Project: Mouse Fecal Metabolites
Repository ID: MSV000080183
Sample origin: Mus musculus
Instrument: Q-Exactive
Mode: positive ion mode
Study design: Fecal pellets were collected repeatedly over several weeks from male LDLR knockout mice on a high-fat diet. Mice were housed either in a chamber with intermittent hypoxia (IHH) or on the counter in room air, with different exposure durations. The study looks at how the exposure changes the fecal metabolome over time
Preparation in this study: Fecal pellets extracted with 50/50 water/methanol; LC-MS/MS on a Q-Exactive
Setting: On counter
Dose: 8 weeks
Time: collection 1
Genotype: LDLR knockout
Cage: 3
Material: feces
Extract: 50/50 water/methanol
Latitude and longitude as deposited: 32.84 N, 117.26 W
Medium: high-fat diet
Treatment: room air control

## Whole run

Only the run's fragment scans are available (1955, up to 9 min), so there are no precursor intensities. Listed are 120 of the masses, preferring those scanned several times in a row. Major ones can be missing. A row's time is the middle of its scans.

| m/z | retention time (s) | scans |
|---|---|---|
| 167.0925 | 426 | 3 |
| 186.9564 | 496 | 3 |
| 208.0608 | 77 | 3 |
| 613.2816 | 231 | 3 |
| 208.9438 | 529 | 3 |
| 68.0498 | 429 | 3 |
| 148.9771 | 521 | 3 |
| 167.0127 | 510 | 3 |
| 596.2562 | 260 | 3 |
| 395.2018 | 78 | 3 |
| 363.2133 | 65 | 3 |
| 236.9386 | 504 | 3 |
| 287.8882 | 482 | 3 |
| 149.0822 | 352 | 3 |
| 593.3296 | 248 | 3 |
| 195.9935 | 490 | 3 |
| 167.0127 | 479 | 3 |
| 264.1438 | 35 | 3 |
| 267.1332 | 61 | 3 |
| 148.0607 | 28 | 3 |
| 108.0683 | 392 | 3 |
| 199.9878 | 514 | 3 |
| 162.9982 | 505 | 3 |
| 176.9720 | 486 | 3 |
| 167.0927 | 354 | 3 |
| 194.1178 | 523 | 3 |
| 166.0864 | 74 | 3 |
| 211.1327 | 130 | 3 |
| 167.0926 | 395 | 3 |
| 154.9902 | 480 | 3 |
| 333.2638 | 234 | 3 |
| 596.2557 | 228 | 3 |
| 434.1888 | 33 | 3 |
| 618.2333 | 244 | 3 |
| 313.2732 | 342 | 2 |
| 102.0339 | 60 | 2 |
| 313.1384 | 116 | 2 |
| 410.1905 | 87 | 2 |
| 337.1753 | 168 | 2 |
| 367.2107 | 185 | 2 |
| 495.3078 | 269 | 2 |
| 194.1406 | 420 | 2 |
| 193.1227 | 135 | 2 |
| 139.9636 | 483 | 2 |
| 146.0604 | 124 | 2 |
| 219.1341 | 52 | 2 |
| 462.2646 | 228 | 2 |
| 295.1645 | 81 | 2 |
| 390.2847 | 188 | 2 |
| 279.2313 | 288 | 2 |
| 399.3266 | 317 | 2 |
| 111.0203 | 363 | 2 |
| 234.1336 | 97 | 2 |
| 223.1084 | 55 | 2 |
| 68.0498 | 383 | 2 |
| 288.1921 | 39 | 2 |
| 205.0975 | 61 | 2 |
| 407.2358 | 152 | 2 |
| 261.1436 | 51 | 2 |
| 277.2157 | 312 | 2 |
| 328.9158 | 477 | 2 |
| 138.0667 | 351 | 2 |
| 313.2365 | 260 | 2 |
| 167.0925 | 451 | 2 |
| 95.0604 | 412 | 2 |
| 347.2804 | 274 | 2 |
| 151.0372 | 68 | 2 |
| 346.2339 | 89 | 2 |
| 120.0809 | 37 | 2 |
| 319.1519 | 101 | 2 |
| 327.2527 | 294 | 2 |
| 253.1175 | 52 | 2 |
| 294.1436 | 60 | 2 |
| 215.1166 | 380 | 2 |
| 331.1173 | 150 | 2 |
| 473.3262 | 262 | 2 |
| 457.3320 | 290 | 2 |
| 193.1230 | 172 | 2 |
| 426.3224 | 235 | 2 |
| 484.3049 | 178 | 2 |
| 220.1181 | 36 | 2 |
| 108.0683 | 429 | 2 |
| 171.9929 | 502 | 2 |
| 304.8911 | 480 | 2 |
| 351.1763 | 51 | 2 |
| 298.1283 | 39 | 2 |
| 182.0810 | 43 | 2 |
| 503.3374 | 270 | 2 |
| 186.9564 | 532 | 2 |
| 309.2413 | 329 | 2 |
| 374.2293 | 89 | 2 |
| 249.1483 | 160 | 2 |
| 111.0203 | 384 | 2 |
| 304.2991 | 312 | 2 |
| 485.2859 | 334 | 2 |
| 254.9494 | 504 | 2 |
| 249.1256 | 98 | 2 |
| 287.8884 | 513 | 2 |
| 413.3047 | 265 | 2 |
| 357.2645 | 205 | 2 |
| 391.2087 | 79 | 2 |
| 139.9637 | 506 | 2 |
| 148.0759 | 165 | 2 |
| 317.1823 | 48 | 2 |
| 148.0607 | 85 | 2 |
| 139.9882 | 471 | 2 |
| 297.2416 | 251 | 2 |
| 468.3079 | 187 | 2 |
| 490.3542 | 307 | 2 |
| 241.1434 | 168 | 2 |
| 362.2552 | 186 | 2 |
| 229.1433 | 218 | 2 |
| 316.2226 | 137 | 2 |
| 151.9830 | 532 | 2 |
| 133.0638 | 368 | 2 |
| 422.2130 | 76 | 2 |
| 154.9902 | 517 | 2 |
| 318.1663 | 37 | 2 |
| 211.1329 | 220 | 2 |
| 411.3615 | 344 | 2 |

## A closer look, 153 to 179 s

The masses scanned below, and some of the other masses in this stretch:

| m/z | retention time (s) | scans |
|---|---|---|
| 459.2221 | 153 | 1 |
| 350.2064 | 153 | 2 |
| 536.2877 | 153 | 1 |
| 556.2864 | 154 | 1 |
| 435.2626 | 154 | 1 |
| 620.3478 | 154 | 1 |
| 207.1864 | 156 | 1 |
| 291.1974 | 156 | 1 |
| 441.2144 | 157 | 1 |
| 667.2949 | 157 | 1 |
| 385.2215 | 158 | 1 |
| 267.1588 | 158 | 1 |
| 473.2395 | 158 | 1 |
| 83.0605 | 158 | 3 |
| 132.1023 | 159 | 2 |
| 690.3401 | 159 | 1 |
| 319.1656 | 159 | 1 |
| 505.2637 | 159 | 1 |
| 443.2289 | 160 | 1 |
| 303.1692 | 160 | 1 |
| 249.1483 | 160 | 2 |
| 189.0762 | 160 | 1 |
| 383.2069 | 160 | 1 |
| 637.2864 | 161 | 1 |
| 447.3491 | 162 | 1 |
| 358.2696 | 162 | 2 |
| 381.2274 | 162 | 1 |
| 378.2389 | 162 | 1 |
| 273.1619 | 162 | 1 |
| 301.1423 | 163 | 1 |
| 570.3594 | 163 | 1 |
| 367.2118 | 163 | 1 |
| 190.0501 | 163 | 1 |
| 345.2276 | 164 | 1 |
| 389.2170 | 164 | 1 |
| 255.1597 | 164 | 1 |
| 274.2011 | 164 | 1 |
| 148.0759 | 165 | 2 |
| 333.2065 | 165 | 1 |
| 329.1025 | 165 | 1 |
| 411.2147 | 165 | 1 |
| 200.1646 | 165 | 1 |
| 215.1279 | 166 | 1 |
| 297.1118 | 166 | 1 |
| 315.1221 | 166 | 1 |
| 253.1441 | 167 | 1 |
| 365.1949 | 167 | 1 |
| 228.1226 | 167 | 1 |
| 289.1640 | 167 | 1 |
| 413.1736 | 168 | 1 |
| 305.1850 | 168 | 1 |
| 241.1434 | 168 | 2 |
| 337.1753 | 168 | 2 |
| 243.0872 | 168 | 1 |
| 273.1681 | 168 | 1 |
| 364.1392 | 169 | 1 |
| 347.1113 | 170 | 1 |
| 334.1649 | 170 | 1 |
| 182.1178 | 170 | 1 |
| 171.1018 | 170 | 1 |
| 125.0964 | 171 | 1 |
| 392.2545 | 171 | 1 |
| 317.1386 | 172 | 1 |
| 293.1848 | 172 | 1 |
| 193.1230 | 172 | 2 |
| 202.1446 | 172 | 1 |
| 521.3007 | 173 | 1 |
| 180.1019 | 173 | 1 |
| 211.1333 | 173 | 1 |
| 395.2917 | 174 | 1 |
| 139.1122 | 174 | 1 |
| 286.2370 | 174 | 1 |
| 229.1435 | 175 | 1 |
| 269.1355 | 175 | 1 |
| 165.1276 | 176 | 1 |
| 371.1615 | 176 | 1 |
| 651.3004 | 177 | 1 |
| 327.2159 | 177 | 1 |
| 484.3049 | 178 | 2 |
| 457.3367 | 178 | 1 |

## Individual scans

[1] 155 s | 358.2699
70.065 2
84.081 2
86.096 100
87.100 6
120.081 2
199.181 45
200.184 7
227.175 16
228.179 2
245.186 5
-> Ion C18H36N3O4+, likely [M+H]+ of C18H35N3O4; structure open. Confidence 0.99.
Candidates for C18H35N3O4 [M+H]+, with the chance of each: 15% Leu-leu-leu, CC(C)CC(N)C(=O)NC(CC(C)C)C(=O)NC(CC(C)C)C(=O)O | 4% Ile-Ile-Ile, CCC(C)C(N)C(=O)NC(C(=O)NC(C(=O)O)C(C)CC)C(C)CC | 81% not listed
Fragment ions: m/z 245.186 C12H25N2O3+ | m/z 227.175 C12H23N2O2+ | m/z 199.181 C11H23N2O+ | m/z 86.096 C5H12N+

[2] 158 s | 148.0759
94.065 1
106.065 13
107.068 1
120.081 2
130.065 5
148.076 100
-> Composition C9H10NO+; not identified further. Possibly formed in the source. Confidence 1.00.
Fragment ions: m/z 148.076 C9H10NO+ (precursor) | m/z 130.065 C9H8N+ | m/z 120.081 C8H10N+ | m/z 106.065 C7H8N+ | m/z 94.065 C6H8N+

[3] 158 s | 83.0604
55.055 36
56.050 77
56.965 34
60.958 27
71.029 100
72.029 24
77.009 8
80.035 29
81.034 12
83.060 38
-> Composition C4H7N2+; not identified further. This scan alone may not settle the call. Some main peaks are unassigned, so the spectrum may be mixed.

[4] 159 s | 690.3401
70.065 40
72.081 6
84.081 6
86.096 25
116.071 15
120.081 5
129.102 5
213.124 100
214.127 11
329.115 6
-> Tentative composition C30H52N5O11S+. This scan alone may not settle the call. Confidence 0.89.
Fragment ions: m/z 213.124 C10H17N2O3+ | m/z 129.102 C6H13N2O+ | m/z 120.081 C8H10N+ | m/z 116.071 C5H10NO2+ | m/z 86.096 C5H12N+ | m/z 84.081 C5H10N+ | m/z 72.081 C4H10N+ | m/z 70.065 C4H8N+

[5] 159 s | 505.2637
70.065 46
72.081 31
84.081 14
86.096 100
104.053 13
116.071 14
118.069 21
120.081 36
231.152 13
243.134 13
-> Ion C25H37N4O7+, likely [M+H]+ of C25H36N4O7; structure open. Confidence 0.90.
Fragment ions: m/z 243.134 C11H19N2O4+ | m/z 120.081 C8H10N+ | m/z 116.071 C5H10NO2+ | m/z 86.096 C5H12N+ | m/z 84.081 C5H10N+ | m/z 72.081 C4H10N+ | m/z 70.065 C4H8N+

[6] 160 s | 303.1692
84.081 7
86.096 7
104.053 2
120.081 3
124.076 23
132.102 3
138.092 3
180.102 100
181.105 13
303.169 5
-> Tentative composition C17H23N2O3+. Confidence 0.53.
Fragment ions: m/z 303.169 C17H23N2O3+ (precursor) | m/z 180.102 C10H14NO2+ | m/z 124.076 C7H10NO+ | m/z 86.096 C5H12N+ | m/z 84.081 C5H10N+

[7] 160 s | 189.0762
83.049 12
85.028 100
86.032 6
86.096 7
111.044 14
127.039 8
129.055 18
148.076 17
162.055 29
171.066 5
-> Tentative composition C8H13O5+. Confidence 0.77.
Candidates for C8H14O6 [M+H-H2O]+, with the chance of each: 15% 2-O-acetyl-rhamnose, CC(=O)OC1C(O)OC(C)C(O)C1O | 85% not listed
Fragment ions: m/z 171.066 C8H11O4+ | m/z 129.055 C6H9O3+ | m/z 127.039 C6H7O3+ | m/z 111.044 C6H7O2+ | m/z 85.028 C4H5O2+ | m/z 83.049 C5H7O+

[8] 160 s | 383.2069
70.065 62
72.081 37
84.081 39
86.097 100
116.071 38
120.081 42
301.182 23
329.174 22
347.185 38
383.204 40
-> Precursor loses 2 H2O to 347.185, 3 H2O to 329.174. Low-mass fragments fit 120.081 C8H10N+, 116.071 C5H10NO2+, 86.097 C5H12N+, 84.081 C5H10N+, 72.081 C4H10N+, 70.065 C4H8N+. Possible markers: 120.081 (phenylalanine immonium), 86.097 (leucine or isoleucine immonium), 84.081 (lysine or pipecolate immonium). Candidate ion formulas, none certain: C21H27N4O3+, score 0.18.

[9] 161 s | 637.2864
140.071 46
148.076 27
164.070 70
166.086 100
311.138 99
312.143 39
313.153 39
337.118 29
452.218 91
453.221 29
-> Tentative composition C33H41N4O9+. Confidence 0.74.
Fragment ions: m/z 452.218 C25H30N3O5+ | m/z 166.086 C9H12NO2+ | m/z 164.070 C9H10NO2+ | m/z 148.076 C9H10NO+ | m/z 140.071 C7H10NO2+

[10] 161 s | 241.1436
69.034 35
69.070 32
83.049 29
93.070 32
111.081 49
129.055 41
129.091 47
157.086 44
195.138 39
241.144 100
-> Best formula C13H20O4 as [M+H]+; not identified further.
Fragment ions: m/z 241.144 C13H21O4+ (precursor) | m/z 195.138 C12H19O2+ | m/z 157.086 C8H13O3+ | m/z 129.091 C7H13O2+ | m/z 129.055 C6H9O3+ | m/z 111.081 C7H11O+ | m/z 93.070 C7H9+ | m/z 83.049 C5H7O+ | m/z 69.070 C5H9+ | m/z 69.034 C4H5O+

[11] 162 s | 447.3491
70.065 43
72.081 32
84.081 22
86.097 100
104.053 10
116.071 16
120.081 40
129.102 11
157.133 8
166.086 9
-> Low-mass fragments fit 120.081 C8H10N+, 116.071 C5H10NO2+, 86.097 C5H12N+, 84.081 C5H10N+, 72.081 C4H10N+, 70.065 C4H8N+. Possible markers: 120.081 (phenylalanine immonium), 86.097 (leucine or isoleucine immonium), 84.081 (lysine or pipecolate immonium).

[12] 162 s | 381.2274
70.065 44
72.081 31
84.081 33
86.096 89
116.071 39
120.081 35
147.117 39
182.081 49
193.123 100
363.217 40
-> Precursor loses H2O to 363.217. Low-mass fragments fit 147.117 C11H15+, 120.081 C8H10N+, 116.071 C5H10NO2+, 86.096 C5H12N+, 84.081 C5H10N+, 72.081 C4H10N+, 70.065 C4H8N+. Possible markers: 120.081 (phenylalanine immonium), 86.096 (leucine or isoleucine immonium), 84.081 (lysine or pipecolate immonium). Candidate ion formulas, none certain: C22H29N4O2+, score 0.27.

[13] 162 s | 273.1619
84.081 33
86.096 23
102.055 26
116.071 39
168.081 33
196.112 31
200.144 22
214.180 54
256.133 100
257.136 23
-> Low-mass fragments fit 116.071 C5H10NO2+, 102.055 C4H8NO2+, 86.096 C5H12N+, 84.081 C5H10N+. Possible markers: 86.096 (leucine or isoleucine immonium), 84.081 (lysine or pipecolate immonium).

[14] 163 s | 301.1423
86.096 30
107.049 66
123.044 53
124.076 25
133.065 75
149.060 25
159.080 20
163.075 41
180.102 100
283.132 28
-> Precursor loses H2O to 283.132. Low-mass fragments fit 86.096 C5H12N+. Possible markers: 86.096 (leucine or isoleucine immonium).

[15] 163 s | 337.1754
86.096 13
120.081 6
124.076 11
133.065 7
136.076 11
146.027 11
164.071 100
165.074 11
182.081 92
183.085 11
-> Ion C17H25N2O5+, likely [M+H]+ of C17H24N2O5; structure open. This scan alone may not settle the call. Confidence 0.81.
Fragment ions: m/z 182.081 C9H12NO3+ | m/z 164.071 C9H10NO2+ | m/z 136.076 C8H10NO+ | m/z 133.065 C9H9O+ | m/z 124.076 C7H10NO+ | m/z 120.081 C8H10N+ | m/z 86.096 C5H12N+

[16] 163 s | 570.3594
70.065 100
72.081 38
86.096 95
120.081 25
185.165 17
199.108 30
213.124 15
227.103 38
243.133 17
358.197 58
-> Low-mass fragments fit 120.081 C8H10N+, 86.096 C5H12N+, 72.081 C4H10N+, 70.065 C4H8N+. Possible markers: 120.081 (phenylalanine immonium), 86.096 (leucine or isoleucine immonium), 70.065 (proline immonium).

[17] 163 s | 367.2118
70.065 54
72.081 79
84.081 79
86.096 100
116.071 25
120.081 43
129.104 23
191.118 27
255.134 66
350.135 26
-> Low-mass fragments fit 120.081 C8H10N+, 116.071 C5H10NO2+, 86.096 C5H12N+, 84.081 C5H10N+, 72.081 C4H10N+, 70.065 C4H8N+. Possible markers: 120.081 (phenylalanine immonium), 86.096 (leucine or isoleucine immonium), 84.081 (lysine or pipecolate immonium).

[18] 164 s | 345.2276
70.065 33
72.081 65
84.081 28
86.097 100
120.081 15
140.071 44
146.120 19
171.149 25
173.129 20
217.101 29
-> Low-mass fragments fit 120.081 C8H10N+, 86.097 C5H12N+, 84.081 C5H10N+, 72.081 C4H10N+, 70.065 C4H8N+. Possible markers: 120.081 (phenylalanine immonium), 86.097 (leucine or isoleucine immonium), 84.081 (lysine or pipecolate immonium).

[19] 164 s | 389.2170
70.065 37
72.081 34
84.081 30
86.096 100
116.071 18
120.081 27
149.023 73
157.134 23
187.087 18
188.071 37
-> [M+H]+ of C20H28N4O4; a weak lead is CCC(C)C(NC(=O)C(C)N)C(=O)NC(Cc1c[nH]c2ccccc12)C(=O)O or something close to it. Confidence 0.51.
Fragment ions: m/z 188.071 C11H10NO2+ | m/z 187.087 C11H11N2O+ | m/z 157.134 C8H17N2O+ | m/z 149.023 C8H5O3+ | m/z 120.081 C8H10N+ | m/z 116.071 C5H10NO2+ | m/z 86.096 C5H12N+ | m/z 84.081 C5H10N+ | m/z 72.081 C4H10N+ | m/z 70.065 C4H8N+

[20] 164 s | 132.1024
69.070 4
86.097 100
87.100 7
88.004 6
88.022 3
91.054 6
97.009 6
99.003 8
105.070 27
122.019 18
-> Ion C6H14NO2+, likely [M+H]+ of C6H13NO2; structure open. Confidence 0.93.
Candidates for C6H13NO2 [M+H]+, with the chance of each: 47% Leucine, CC(C)CC(N)C(=O)O | 8% Isoleucine, CCC(C)C(N)C(=O)O | 3% Norleucine, CCCCC(N)C(=O)O | 42% not listed
Fragment ions: m/z 86.097 C5H12N+ | m/z 69.070 C5H9+

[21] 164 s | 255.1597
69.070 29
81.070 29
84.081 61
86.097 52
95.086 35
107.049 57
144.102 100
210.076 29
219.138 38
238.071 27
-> Precursor loses 2 H2O to 219.138. Low-mass fragments fit 95.086 C7H11+, 86.097 C5H12N+, 84.081 C5H10N+, 81.070 C6H9+, 69.070 C5H9+. Possible markers: 86.097 (leucine or isoleucine immonium), 84.081 (lysine or pipecolate immonium).

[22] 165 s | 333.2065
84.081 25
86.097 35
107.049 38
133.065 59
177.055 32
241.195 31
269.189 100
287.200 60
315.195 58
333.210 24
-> Precursor loses H2O to 315.195, CH2O2 to 287.200, CH2O2 + H2O to 269.189. Low-mass fragments fit 86.097 C5H12N+, 84.081 C5H10N+. Possible markers: 86.097 (leucine or isoleucine immonium), 84.081 (lysine or pipecolate immonium).

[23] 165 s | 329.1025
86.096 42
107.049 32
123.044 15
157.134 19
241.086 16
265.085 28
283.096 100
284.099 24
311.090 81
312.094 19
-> Precursor loses H2O to 311.090, CH2O2 to 283.096, CH2O2 + H2O to 265.085. Low-mass fragments fit 86.096 C5H12N+. Possible markers: 86.096 (leucine or isoleucine immonium).

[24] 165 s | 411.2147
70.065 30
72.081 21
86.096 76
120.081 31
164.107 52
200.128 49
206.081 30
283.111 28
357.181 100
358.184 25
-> Ion C20H31N2O7+, likely [M+H]+ of C20H30N2O7; structure open. This scan alone may not settle the call. Confidence 0.70.
Fragment ions: m/z 357.181 C20H25N2O4+ | m/z 206.081 C11H12NO3+ | m/z 200.128 C10H18NO3+ | m/z 164.107 C10H14NO+ | m/z 120.081 C8H10N+ | m/z 86.096 C5H12N+ | m/z 72.081 C4H10N+ | m/z 70.065 C4H8N+

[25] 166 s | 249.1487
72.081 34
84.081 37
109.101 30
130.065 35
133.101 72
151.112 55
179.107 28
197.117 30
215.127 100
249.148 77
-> Low-mass fragments fit 133.101 C10H13+, 109.101 C8H13+, 84.081 C5H10N+, 72.081 C4H10N+. Possible markers: 84.081 (lysine or pipecolate immonium).

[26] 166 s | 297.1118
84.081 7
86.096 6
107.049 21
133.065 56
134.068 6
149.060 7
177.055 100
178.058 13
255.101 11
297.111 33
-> Precursor loses C2H2O to 255.101. Low-mass fragments fit 86.096 C5H12N+, 84.081 C5H10N+.

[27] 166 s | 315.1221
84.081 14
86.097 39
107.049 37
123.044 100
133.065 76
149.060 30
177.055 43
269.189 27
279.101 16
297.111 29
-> Precursor loses H2O to 297.111, 2 H2O to 279.101. Low-mass fragments fit 86.097 C5H12N+, 84.081 C5H10N+. Possible markers: 86.097 (leucine or isoleucine immonium).

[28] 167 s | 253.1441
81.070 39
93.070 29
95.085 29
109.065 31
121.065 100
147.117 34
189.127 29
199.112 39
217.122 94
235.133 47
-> Precursor loses H2O to 235.133, 2 H2O to 217.122, 3 H2O to 199.112, CH2O2 + H2O to 189.127. Low-mass fragments fit 147.117 C11H15+, 95.085 C7H11+, 93.070 C7H9+, 81.070 C6H9+.

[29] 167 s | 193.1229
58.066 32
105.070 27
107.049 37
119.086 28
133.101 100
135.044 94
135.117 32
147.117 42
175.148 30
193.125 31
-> Precursor loses CH2O2 to 147.117, C2H4O2 to 133.101. Low-mass fragments fit 147.117 C11H15+, 135.117 C10H15+, 133.101 C10H13+, 119.086 C9H11+, 105.070 C8H9+, 58.066 C3H8N+.

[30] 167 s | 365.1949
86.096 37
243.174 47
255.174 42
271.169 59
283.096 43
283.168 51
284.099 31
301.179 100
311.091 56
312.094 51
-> Precursor loses CH2O2 + H2O to 301.179. Low-mass fragments fit 86.096 C5H12N+. Possible markers: 86.096 (leucine or isoleucine immonium).

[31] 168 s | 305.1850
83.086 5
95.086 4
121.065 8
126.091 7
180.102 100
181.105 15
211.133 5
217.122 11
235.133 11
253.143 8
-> Tentative composition C17H25N2O3+. This scan alone may not settle the call. Confidence 0.88.
Fragment ions: m/z 235.133 C14H19O3+ | m/z 217.122 C14H17O2+ | m/z 211.133 C12H19O3+ | m/z 180.102 C10H14NO2+ | m/z 126.091 C7H12NO+ | m/z 121.065 C8H9O+ | m/z 95.086 C7H11+ | m/z 83.086 C6H11+

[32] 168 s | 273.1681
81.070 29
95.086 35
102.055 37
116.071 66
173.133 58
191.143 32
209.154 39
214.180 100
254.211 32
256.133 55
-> Precursor loses CH2O2 + H2O to 209.154. Low-mass fragments fit 95.086 C7H11+, 81.070 C6H9+.

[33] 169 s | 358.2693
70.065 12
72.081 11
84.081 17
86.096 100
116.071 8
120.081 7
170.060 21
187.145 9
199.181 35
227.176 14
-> Ion C18H36N3O4+, likely [M+H]+ of C18H35N3O4; structure open. Confidence 0.91.
Candidates for C18H35N3O4 [M+H]+, with the chance of each: 15% Leu-leu-leu, CC(C)CC(N)C(=O)NC(CC(C)C)C(=O)NC(CC(C)C)C(=O)O | 4% Ile-Ile-Ile, CCC(C)C(N)C(=O)NC(C(=O)NC(C(=O)O)C(C)CC)C(C)CC | 81% not listed
Fragment ions: m/z 227.176 C12H23N2O2+ | m/z 199.181 C11H23N2O+ | m/z 187.145 C9H19N2O2+ | m/z 170.060 C11H8NO+ | m/z 120.081 C8H10N+ | m/z 116.071 C5H10NO2+ | m/z 86.096 C5H12N+ | m/z 84.081 C5H10N+ | m/z 72.081 C4H10N+ | m/z 70.065 C4H8N+

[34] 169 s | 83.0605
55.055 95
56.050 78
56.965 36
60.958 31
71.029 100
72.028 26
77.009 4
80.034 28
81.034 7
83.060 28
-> Composition C4H7N2+; not identified further. This scan alone may not settle the call.

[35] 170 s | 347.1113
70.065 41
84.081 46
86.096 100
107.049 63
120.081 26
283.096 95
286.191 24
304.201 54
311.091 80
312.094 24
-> Likely metal adduct ion. Confidence 0.51.

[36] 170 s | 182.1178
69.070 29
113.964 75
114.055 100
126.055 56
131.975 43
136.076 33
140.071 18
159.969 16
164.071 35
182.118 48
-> Ion C10H16NO2+, likely [M+H]+ of C10H15NO2; structure open. Confidence 0.89.
Fragment ions: m/z 182.118 C10H16NO2+ (precursor) | m/z 140.071 C7H10NO2+ | m/z 136.076 C8H10NO+ | m/z 126.055 C6H8NO2+ | m/z 114.055 C5H8NO2+ | m/z 69.070 C5H9+

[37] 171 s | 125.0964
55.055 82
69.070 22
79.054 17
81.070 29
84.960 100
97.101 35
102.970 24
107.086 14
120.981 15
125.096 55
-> Composition C8H13O+; not identified further. Confidence 1.00.
Fragment ions: m/z 125.096 C8H13O+ (precursor) | m/z 107.086 C8H11+ | m/z 97.101 C7H13+ | m/z 81.070 C6H9+ | m/z 79.054 C6H7+ | m/z 69.070 C5H9+ | m/z 55.055 C4H7+

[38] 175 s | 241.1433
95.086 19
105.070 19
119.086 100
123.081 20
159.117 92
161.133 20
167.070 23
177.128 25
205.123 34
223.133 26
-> Best formula C13H20O4 as [M+H]+; not identified further.
Fragment ions: m/z 223.133 C13H19O3+ | m/z 205.123 C13H17O2+ | m/z 177.128 C12H17O+ | m/z 167.070 C9H11O3+ | m/z 161.133 C12H17+ | m/z 159.117 C12H15+ | m/z 123.081 C8H11O+ | m/z 119.086 C9H11+ | m/z 105.070 C8H9+ | m/z 95.086 C7H11+

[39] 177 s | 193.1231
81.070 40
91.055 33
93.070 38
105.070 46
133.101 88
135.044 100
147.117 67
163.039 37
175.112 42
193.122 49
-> Composition C12H17O2+; not identified further. Possibly formed in the source. Confidence 1.00.
Fragment ions: m/z 193.122 C12H17O2+ (precursor) | m/z 175.112 C12H15O+ | m/z 147.117 C11H15+ | m/z 135.044 C8H7O2+ | m/z 133.101 C10H13+ | m/z 105.070 C8H9+ | m/z 93.070 C7H9+ | m/z 91.055 C7H7+ | m/z 81.070 C6H9+

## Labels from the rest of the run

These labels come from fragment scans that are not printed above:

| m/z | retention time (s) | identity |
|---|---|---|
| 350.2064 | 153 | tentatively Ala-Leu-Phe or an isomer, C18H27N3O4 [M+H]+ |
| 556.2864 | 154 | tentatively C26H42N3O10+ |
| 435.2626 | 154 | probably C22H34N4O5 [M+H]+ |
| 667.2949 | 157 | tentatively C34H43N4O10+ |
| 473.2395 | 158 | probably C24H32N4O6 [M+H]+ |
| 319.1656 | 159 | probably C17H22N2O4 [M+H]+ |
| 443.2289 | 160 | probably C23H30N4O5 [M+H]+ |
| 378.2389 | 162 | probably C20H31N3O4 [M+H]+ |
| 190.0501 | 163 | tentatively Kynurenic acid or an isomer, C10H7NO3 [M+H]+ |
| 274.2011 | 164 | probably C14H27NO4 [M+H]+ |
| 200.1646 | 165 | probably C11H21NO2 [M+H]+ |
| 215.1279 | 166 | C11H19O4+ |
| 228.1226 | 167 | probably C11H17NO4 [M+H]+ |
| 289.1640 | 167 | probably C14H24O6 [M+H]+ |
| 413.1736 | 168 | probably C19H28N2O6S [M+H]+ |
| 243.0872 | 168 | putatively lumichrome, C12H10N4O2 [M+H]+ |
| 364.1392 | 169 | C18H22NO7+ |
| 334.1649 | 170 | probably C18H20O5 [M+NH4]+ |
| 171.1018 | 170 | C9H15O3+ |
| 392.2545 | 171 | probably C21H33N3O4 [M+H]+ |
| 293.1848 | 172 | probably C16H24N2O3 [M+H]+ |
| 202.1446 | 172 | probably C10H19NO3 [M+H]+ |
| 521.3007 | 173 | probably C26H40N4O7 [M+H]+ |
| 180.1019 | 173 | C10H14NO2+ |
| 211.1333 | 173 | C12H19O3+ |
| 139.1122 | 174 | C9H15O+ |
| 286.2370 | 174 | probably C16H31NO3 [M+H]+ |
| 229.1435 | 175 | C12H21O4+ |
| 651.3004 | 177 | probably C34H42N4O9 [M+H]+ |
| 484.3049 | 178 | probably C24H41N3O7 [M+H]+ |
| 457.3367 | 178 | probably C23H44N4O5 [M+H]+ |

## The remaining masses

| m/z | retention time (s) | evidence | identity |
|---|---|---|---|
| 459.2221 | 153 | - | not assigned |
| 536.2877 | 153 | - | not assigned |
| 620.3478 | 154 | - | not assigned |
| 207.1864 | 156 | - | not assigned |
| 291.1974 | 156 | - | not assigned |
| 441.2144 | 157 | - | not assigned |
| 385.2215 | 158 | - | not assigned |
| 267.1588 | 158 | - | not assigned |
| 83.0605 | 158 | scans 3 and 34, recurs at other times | probably C4H7N2+ (the spectrum may be mixed) (perhaps background, or a peak's tail) |
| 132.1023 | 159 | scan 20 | probably C6H13NO2 [M+H]+ |
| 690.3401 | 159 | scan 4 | tentatively C30H52N5O11S+ |
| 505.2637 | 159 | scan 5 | probably C25H36N4O7 [M+H]+ |
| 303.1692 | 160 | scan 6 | tentatively C17H23N2O3+ |
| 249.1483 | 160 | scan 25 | not assigned |
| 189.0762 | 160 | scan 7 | tentatively C8H13O5+ |
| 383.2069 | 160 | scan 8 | not assigned |
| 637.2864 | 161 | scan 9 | tentatively C33H41N4O9+ |
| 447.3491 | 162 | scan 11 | not assigned |
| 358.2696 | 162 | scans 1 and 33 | probably C18H35N3O4 [M+H]+ |
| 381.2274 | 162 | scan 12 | not assigned |
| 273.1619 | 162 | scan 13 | not assigned |
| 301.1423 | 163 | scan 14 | not assigned |
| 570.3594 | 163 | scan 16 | not assigned |
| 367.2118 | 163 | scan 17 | not assigned |
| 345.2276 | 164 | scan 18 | not assigned |
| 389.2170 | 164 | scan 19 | tentatively CCC(C)C(NC(=O)C(C)N)C(=O)NC(Cc1c[nH]c2ccccc12)C(=O)O or an isomer, C20H28N4O4 [M+H]+ |
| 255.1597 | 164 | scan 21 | not assigned |
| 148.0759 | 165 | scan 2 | C9H10NO+ |
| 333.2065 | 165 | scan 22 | not assigned |
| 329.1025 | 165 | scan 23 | not assigned |
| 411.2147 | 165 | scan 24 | probably C20H30N2O7 [M+H]+ |
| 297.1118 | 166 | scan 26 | not assigned |
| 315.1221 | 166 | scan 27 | not assigned |
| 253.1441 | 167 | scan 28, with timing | probably [M+H-2H2O]+ of the molecule that gives 289.1640 (C14H24O6) |
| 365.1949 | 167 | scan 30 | not assigned |
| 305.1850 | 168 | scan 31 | tentatively C17H25N2O3+ |
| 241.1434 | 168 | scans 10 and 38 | probably C13H20O4 [M+H]+ |
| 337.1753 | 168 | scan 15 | probably C17H24N2O5 [M+H]+ |
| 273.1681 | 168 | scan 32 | not assigned |
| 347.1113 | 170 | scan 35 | probably a metal adduct ion |
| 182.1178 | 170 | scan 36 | probably C10H15NO2 [M+H]+ |
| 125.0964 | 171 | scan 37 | C8H13O+ |
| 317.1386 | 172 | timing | probably [M+H]+ of the molecule that gives 334.1649 (C18H20O5) |
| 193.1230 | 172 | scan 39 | C12H17O2+ |
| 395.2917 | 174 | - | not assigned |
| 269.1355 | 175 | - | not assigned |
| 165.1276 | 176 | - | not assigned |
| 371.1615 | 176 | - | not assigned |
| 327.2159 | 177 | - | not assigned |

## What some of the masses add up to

- At 167 s, 2 masses probably come from one molecule, C14H24O6: 289.1640 [M+H]+ and 253.1441 [M+H-2H2O]+.
- At 170 s, 2 masses probably come from one molecule, C18H20O5: 334.1649 [M+NH4]+ and 317.1386 [M+H]+.